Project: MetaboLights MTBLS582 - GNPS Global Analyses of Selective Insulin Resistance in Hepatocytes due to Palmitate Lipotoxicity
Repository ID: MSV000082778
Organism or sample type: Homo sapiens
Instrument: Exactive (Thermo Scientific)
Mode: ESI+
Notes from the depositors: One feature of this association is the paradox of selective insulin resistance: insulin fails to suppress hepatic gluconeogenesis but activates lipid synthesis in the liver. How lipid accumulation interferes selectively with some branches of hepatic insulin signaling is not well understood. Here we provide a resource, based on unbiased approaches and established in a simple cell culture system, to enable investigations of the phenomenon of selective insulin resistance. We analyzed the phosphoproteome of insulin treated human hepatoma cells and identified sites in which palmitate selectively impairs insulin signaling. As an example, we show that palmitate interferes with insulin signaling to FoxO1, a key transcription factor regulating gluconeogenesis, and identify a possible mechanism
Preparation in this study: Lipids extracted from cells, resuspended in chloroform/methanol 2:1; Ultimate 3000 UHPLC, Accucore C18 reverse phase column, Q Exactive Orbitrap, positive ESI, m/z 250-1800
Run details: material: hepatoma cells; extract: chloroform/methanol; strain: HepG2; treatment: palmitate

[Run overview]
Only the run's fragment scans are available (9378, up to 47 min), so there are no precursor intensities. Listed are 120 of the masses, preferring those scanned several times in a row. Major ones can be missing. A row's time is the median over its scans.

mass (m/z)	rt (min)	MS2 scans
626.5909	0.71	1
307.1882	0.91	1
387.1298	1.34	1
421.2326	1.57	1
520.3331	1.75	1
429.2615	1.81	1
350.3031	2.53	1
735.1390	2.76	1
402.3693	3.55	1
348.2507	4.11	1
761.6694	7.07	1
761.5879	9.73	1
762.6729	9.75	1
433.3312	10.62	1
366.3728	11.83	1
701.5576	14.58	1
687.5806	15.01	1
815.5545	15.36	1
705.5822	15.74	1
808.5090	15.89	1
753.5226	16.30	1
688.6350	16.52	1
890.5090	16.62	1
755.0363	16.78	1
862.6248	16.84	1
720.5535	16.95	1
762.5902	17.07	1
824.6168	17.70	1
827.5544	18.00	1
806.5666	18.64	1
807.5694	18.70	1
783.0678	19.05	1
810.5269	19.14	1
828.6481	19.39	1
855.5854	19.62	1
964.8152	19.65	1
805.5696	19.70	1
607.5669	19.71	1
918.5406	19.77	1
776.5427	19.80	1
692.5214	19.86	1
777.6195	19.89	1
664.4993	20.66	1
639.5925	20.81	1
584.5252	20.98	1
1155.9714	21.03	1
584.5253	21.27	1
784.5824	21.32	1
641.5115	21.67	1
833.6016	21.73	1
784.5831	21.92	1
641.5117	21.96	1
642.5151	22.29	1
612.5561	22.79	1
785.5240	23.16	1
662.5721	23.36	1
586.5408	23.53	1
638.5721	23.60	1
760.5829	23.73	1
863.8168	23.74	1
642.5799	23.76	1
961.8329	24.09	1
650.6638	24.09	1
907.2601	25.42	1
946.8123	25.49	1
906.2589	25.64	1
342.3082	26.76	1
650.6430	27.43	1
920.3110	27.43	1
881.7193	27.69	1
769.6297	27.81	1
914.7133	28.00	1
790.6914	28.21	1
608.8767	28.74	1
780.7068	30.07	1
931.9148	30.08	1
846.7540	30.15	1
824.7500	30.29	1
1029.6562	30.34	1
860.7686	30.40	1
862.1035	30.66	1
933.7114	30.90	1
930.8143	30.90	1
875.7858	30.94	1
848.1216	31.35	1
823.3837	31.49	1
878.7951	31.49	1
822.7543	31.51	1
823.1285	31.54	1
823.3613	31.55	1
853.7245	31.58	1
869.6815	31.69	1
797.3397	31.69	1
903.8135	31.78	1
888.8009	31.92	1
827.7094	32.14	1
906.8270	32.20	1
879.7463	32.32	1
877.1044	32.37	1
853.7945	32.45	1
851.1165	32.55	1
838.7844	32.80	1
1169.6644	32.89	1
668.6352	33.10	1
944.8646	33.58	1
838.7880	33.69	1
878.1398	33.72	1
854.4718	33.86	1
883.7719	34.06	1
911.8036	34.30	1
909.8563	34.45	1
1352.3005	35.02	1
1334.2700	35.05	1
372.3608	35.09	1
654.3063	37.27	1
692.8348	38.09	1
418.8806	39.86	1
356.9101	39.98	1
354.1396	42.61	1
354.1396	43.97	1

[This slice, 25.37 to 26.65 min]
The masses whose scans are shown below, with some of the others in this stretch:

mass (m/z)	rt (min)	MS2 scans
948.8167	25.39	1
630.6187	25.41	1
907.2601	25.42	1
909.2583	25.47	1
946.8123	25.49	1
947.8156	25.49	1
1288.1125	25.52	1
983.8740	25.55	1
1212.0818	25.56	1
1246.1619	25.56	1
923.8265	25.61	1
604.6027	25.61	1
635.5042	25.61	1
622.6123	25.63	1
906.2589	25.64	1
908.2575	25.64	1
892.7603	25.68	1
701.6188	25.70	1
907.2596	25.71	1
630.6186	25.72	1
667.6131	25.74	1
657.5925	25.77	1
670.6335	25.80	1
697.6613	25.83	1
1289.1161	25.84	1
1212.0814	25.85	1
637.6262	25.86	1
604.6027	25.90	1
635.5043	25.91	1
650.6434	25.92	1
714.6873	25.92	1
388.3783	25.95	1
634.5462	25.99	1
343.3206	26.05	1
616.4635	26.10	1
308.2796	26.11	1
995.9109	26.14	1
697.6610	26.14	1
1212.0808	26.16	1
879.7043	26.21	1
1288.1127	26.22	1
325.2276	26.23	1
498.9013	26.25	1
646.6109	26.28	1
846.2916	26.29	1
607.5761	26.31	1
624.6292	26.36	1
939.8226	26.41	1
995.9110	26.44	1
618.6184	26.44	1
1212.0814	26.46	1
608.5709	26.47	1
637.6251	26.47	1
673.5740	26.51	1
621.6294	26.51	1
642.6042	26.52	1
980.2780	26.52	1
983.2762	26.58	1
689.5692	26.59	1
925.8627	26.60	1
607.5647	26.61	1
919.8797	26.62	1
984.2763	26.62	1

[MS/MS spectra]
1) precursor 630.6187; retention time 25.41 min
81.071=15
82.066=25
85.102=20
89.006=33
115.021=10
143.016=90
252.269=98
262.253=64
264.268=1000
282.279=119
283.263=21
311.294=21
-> [M+H-H2O]+ of Cer 18:1;O2/24:1, C42H81NO3 (rule-based lipid annotation).

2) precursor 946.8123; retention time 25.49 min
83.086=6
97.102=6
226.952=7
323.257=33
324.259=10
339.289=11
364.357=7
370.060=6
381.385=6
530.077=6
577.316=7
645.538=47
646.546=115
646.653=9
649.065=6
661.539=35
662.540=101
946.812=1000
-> By mass alone: 97.102 C7H13+, 83.086 C6H11+.

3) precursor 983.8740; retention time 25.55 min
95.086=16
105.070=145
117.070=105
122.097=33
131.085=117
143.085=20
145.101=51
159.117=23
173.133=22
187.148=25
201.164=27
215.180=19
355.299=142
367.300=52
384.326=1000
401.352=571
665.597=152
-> By mass alone: 117.070 C9H9+, 105.070 C8H9+.

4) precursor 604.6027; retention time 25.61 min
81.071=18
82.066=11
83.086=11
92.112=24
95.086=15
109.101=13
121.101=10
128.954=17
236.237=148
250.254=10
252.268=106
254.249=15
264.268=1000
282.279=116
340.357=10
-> Cer 18:1;O2/22:0, C40H79NO3, [M+H-H2O]+; ceramide by its class-specific fragments. Double-bond positions are not determined.

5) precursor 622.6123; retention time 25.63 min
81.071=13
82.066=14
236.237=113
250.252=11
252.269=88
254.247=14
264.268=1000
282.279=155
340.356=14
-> ceramide; Cer 18:1;O2/22:0; C40H79NO3; [M+H]+. Double-bond positions are not determined.

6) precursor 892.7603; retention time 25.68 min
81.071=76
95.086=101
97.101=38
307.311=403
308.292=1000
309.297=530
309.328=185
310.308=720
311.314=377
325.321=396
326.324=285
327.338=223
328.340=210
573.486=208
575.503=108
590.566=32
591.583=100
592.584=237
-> By mass alone: 95.086 C7H11+, 81.071 C6H9+.

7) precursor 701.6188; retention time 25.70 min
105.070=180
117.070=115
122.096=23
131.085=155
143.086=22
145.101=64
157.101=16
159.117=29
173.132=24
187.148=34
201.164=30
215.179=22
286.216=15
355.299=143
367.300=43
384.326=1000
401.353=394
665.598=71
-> Tentative composition C44H81N2O4+.
Peak assignments: 105.070 = C8H9+; 117.070 = C9H9+; 131.085 = C10H11+; 145.101 = C11H13+; 367.300 = C26H39O+
Possible structures for C44H80N2O4 [M+H]+ (probability): CCCCCCC(O)CCCCCCCCCCC(=O)NCc1cccc(CNC(=O)CCCCCCCCCCC(O)CCCCCC)c1, p=42%; not listed, p=58%

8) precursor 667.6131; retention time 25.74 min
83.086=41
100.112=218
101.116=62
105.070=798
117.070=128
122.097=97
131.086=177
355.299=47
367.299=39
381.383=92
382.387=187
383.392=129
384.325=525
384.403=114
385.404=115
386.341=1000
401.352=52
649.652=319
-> By mass alone: 131.086 C10H11+, 122.097 C8H12N+, 117.070 C9H9+, 105.070 C8H9+, 100.112 C6H14N+.

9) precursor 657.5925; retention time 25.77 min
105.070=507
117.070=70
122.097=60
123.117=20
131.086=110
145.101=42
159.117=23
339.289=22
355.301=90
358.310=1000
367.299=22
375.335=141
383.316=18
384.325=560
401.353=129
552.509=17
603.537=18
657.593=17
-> Tentative composition C42H77N2O3+.

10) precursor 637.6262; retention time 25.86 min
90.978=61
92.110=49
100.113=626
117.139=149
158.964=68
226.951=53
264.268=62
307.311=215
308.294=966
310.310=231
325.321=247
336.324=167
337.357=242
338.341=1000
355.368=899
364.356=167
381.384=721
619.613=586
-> By mass alone: 117.139 C6H17N2+, 100.113 C6H14N+.

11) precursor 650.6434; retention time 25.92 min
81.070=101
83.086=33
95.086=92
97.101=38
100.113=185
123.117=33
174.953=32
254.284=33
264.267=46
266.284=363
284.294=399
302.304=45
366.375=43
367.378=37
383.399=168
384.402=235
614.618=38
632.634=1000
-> Precursor loses H2O to 632.634. By mass alone: 100.113 C6H14N+, 95.086 C7H11+, 81.070 C6H9+.

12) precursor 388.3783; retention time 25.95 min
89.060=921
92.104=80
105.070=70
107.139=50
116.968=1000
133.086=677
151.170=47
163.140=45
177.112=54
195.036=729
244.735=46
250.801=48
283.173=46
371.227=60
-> By mass alone: 105.070 C8H9+, 89.060 C4H9O2+. Possible markers: 89.060 (polyethylene glycol unit).

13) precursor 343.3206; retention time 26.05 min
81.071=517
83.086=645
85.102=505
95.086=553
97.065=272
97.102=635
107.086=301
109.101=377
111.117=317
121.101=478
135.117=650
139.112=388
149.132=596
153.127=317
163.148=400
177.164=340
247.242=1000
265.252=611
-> Ion C21H43O3+, likely [M+H]+ of C21H42O3; structure open. Class: Fatty Acyls.
Peak assignments: 81.071 = C6H9+; 83.086 = C6H11+; 85.102 = C6H13+; 95.086 = C7H11+; 97.065 = C6H9O+; 97.102 = C7H13+; 107.086 = C8H11+; 109.101 = C8H13+; 111.117 = C8H15+; 121.101 = C9H13+; 135.117 = C10H15+; 139.112 = C9H15O+; 149.132 = C11H17+; 153.127 = C10H17O+; 163.148 = C12H19+; 177.164 = C13H21+

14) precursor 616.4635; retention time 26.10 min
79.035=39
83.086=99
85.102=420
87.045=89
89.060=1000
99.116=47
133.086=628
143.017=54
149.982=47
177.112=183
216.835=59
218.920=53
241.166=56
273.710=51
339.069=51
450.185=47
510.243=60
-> Tentatively CCCCCCCCCCOCCOCCOCCOCCOCCOCCOCCOCCOCCOCCO or a related isomer (C30H62O11, [M+NH4]+).
Peak assignments: 83.086 = C6H11+; 85.102 = C6H13+; 87.045 = C4H7O2+; 89.060 = C4H9O2+; 99.116 = C7H15+; 133.086 = C6H13O3+; 177.112 = C8H17O4+
Possible structures for C30H62O11 [M+NH4]+ (probability): CCCCCCCCCCOCCOCCOCCOCCOCCOCCOCCOCCOCCOCCO, p=36%; not listed, p=64%

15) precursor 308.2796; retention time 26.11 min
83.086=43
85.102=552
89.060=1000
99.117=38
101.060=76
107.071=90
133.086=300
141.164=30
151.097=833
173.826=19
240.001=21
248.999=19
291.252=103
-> Tentatively 2-[2-(2-decoxyethoxy)ethoxy]ethanol, CCCCCCCCCCOCCOCCOCCO or a related isomer (C16H34O4, [M+NH4]+). Class: Organooxygen compounds.
Peak assignments: 83.086 = C6H11+; 85.102 = C6H13+; 101.060 = C5H9O2+; 107.071 = C4H11O3+; 151.097 = C6H15O4+
Possible structures for C16H34O4 [M+NH4]+ (probability): 2-[2-(2-decoxyethoxy)ethoxy]ethanol, CCCCCCCCCCOCCOCCOCCO, p=34%; 2-[2-[2-(8-methylnonoxy)ethoxy]ethoxy]ethanol, CC(C)CCCCCCCOCCOCCOCCO, p=11%; not listed, p=55%

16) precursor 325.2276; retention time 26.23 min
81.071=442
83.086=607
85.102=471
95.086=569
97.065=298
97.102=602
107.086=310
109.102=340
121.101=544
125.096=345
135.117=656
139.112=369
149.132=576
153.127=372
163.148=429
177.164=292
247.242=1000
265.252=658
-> Ion formula C21H29N2O+; adduct and structure open.
Peak assignments: 81.071 = C6H9+; 83.086 = C6H11+; 85.102 = C6H13+; 95.086 = C7H11+; 97.065 = C6H9O+; 97.102 = C7H13+; 107.086 = C8H11+; 109.102 = C8H13+; 121.101 = C9H13+; 125.096 = C8H13O+; 135.117 = C10H15+; 139.112 = C9H15O+; 149.132 = C11H17+; 153.127 = C10H17O+; 163.148 = C12H19+; 177.164 = C13H21+

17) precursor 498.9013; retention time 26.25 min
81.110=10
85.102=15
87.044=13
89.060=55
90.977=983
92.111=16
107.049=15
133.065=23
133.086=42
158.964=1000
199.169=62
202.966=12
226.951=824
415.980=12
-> Likely salt cluster ion.

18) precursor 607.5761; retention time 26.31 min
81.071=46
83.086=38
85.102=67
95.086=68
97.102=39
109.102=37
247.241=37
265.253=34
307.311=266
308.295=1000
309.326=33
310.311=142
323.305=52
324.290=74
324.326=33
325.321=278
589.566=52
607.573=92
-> Ion C38H75N2O3+, likely [M+H]+ of C38H74N2O3; structure open.

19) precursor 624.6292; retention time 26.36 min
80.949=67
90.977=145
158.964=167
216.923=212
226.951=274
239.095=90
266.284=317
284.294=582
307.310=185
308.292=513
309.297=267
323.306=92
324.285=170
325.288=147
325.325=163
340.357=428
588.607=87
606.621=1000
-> Ion C40H82NO3+, likely [M+H]+ of C40H81NO3; structure open.

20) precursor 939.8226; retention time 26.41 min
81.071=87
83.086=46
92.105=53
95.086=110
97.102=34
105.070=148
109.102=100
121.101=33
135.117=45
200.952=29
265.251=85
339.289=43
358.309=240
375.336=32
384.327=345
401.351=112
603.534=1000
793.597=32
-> By mass alone: 109.102 C8H13+, 105.070 C8H9+, 95.086 C7H11+, 81.071 C6H9+.

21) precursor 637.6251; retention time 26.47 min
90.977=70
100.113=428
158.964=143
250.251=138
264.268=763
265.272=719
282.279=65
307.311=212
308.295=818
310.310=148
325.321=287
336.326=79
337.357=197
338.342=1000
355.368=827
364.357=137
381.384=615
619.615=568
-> Ion C40H81N2O3+, likely [M+H]+ of C40H80N2O3; structure open.

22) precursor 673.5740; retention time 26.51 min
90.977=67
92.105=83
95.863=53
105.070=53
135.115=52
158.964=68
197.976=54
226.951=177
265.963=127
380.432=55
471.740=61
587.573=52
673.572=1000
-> Likely inorganic or metal-containing ion.

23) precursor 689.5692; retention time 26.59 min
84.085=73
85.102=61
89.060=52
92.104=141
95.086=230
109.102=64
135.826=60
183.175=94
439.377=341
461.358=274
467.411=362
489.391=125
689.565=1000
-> By mass alone: 109.102 C8H13+, 95.086 C7H11+, 89.060 C4H9O2+, 85.102 C6H13+.

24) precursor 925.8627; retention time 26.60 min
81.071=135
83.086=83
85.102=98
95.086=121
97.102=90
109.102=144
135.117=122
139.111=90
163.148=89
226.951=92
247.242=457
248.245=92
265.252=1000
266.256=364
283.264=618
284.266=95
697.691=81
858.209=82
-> By mass alone: 109.102 C8H13+, 97.102 C7H13+, 95.086 C7H11+, 85.102 C6H13+, 83.086 C6H11+, 81.071 C6H9+.

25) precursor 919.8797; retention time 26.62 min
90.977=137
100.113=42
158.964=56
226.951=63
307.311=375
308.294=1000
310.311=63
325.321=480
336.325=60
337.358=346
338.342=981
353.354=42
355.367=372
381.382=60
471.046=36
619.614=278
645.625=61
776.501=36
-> Ion C58H115N2O5+, likely [M+NH4]+ of C58H111NO5; structure open.

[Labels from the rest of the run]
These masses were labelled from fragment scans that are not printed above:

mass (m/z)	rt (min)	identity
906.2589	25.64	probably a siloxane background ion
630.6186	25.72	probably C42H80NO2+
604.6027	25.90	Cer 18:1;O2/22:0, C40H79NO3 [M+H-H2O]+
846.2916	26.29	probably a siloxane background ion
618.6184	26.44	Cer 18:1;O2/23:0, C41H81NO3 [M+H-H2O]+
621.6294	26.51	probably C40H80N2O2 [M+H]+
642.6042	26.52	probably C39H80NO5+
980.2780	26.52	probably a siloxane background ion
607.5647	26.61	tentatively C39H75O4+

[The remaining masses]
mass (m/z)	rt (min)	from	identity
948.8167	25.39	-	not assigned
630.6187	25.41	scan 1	Cer 18:1;O2/24:1, C42H81NO3 [M+H-H2O]+
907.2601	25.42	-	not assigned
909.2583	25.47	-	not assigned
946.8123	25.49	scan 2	not assigned
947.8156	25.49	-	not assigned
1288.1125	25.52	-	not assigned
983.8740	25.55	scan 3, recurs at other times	not assigned (perhaps background, or a peak's tail)
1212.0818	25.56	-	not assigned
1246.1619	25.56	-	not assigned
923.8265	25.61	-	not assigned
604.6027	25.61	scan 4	Cer 18:1;O2/22:0, C40H79NO3 [M+H-H2O]+
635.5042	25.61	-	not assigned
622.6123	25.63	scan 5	Cer 18:1;O2/22:0, C40H79NO3 [M+H]+
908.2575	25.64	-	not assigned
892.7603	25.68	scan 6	not assigned
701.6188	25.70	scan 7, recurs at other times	tentatively C44H81N2O4+ (perhaps background, or a peak's tail)
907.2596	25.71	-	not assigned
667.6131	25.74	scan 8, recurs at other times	not assigned (perhaps background, or a peak's tail)
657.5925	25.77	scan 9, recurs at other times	tentatively C42H77N2O3+ (perhaps background, or a peak's tail)
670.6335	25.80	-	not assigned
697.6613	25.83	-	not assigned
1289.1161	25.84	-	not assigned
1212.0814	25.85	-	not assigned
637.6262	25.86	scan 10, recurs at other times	not assigned (perhaps background, or a peak's tail)
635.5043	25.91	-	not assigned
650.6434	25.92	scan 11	not assigned
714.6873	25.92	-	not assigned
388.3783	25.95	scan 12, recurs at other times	not assigned (perhaps background, or a peak's tail)
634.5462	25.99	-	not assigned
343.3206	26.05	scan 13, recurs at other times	probably C21H42O3 [M+H]+ (perhaps background, or a peak's tail)
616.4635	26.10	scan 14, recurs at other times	tentatively CCCCCCCCCCOCCOCCOCCOCCOCCOCCOCCOCCOCCOCCO or an isomer, C30H62O11 [M+NH4]+, usually a lab contaminant (perhaps background, or a peak's tail)
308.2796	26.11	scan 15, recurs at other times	tentatively 2-[2-(2-decoxyethoxy)ethoxy]ethanol or an isomer, C16H34O4 [M+NH4]+, usually a lab contaminant (perhaps background, or a peak's tail)
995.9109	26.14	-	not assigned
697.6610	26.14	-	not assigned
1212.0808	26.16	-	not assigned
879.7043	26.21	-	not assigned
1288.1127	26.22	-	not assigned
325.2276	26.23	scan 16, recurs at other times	C21H29N2O+ (perhaps background, or a peak's tail)
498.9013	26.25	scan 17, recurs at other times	probably a salt cluster ion (perhaps background, or a peak's tail)
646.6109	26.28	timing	probably [M+Na]+ of the molecule that gives 624.6292 (C40H81NO3)
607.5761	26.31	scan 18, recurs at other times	probably C38H74N2O3 [M+H]+ (perhaps background, or a peak's tail)
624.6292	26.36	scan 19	probably C40H81NO3 [M+H]+
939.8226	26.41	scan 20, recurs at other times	not assigned (perhaps background, or a peak's tail)
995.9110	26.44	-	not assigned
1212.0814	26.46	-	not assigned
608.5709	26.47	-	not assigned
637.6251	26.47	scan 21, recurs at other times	probably C40H80N2O3 [M+H]+ (perhaps background, or a peak's tail)
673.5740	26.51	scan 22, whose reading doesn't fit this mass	not assigned
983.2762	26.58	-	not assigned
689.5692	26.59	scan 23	not assigned
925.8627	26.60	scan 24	not assigned
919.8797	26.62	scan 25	probably C58H111NO5 [M+NH4]+
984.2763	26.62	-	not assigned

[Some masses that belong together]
- At 26.36 min, 2 masses probably come from one molecule, C40H81NO3: 624.6292 [M+H]+ and 646.6109 [M+Na]+.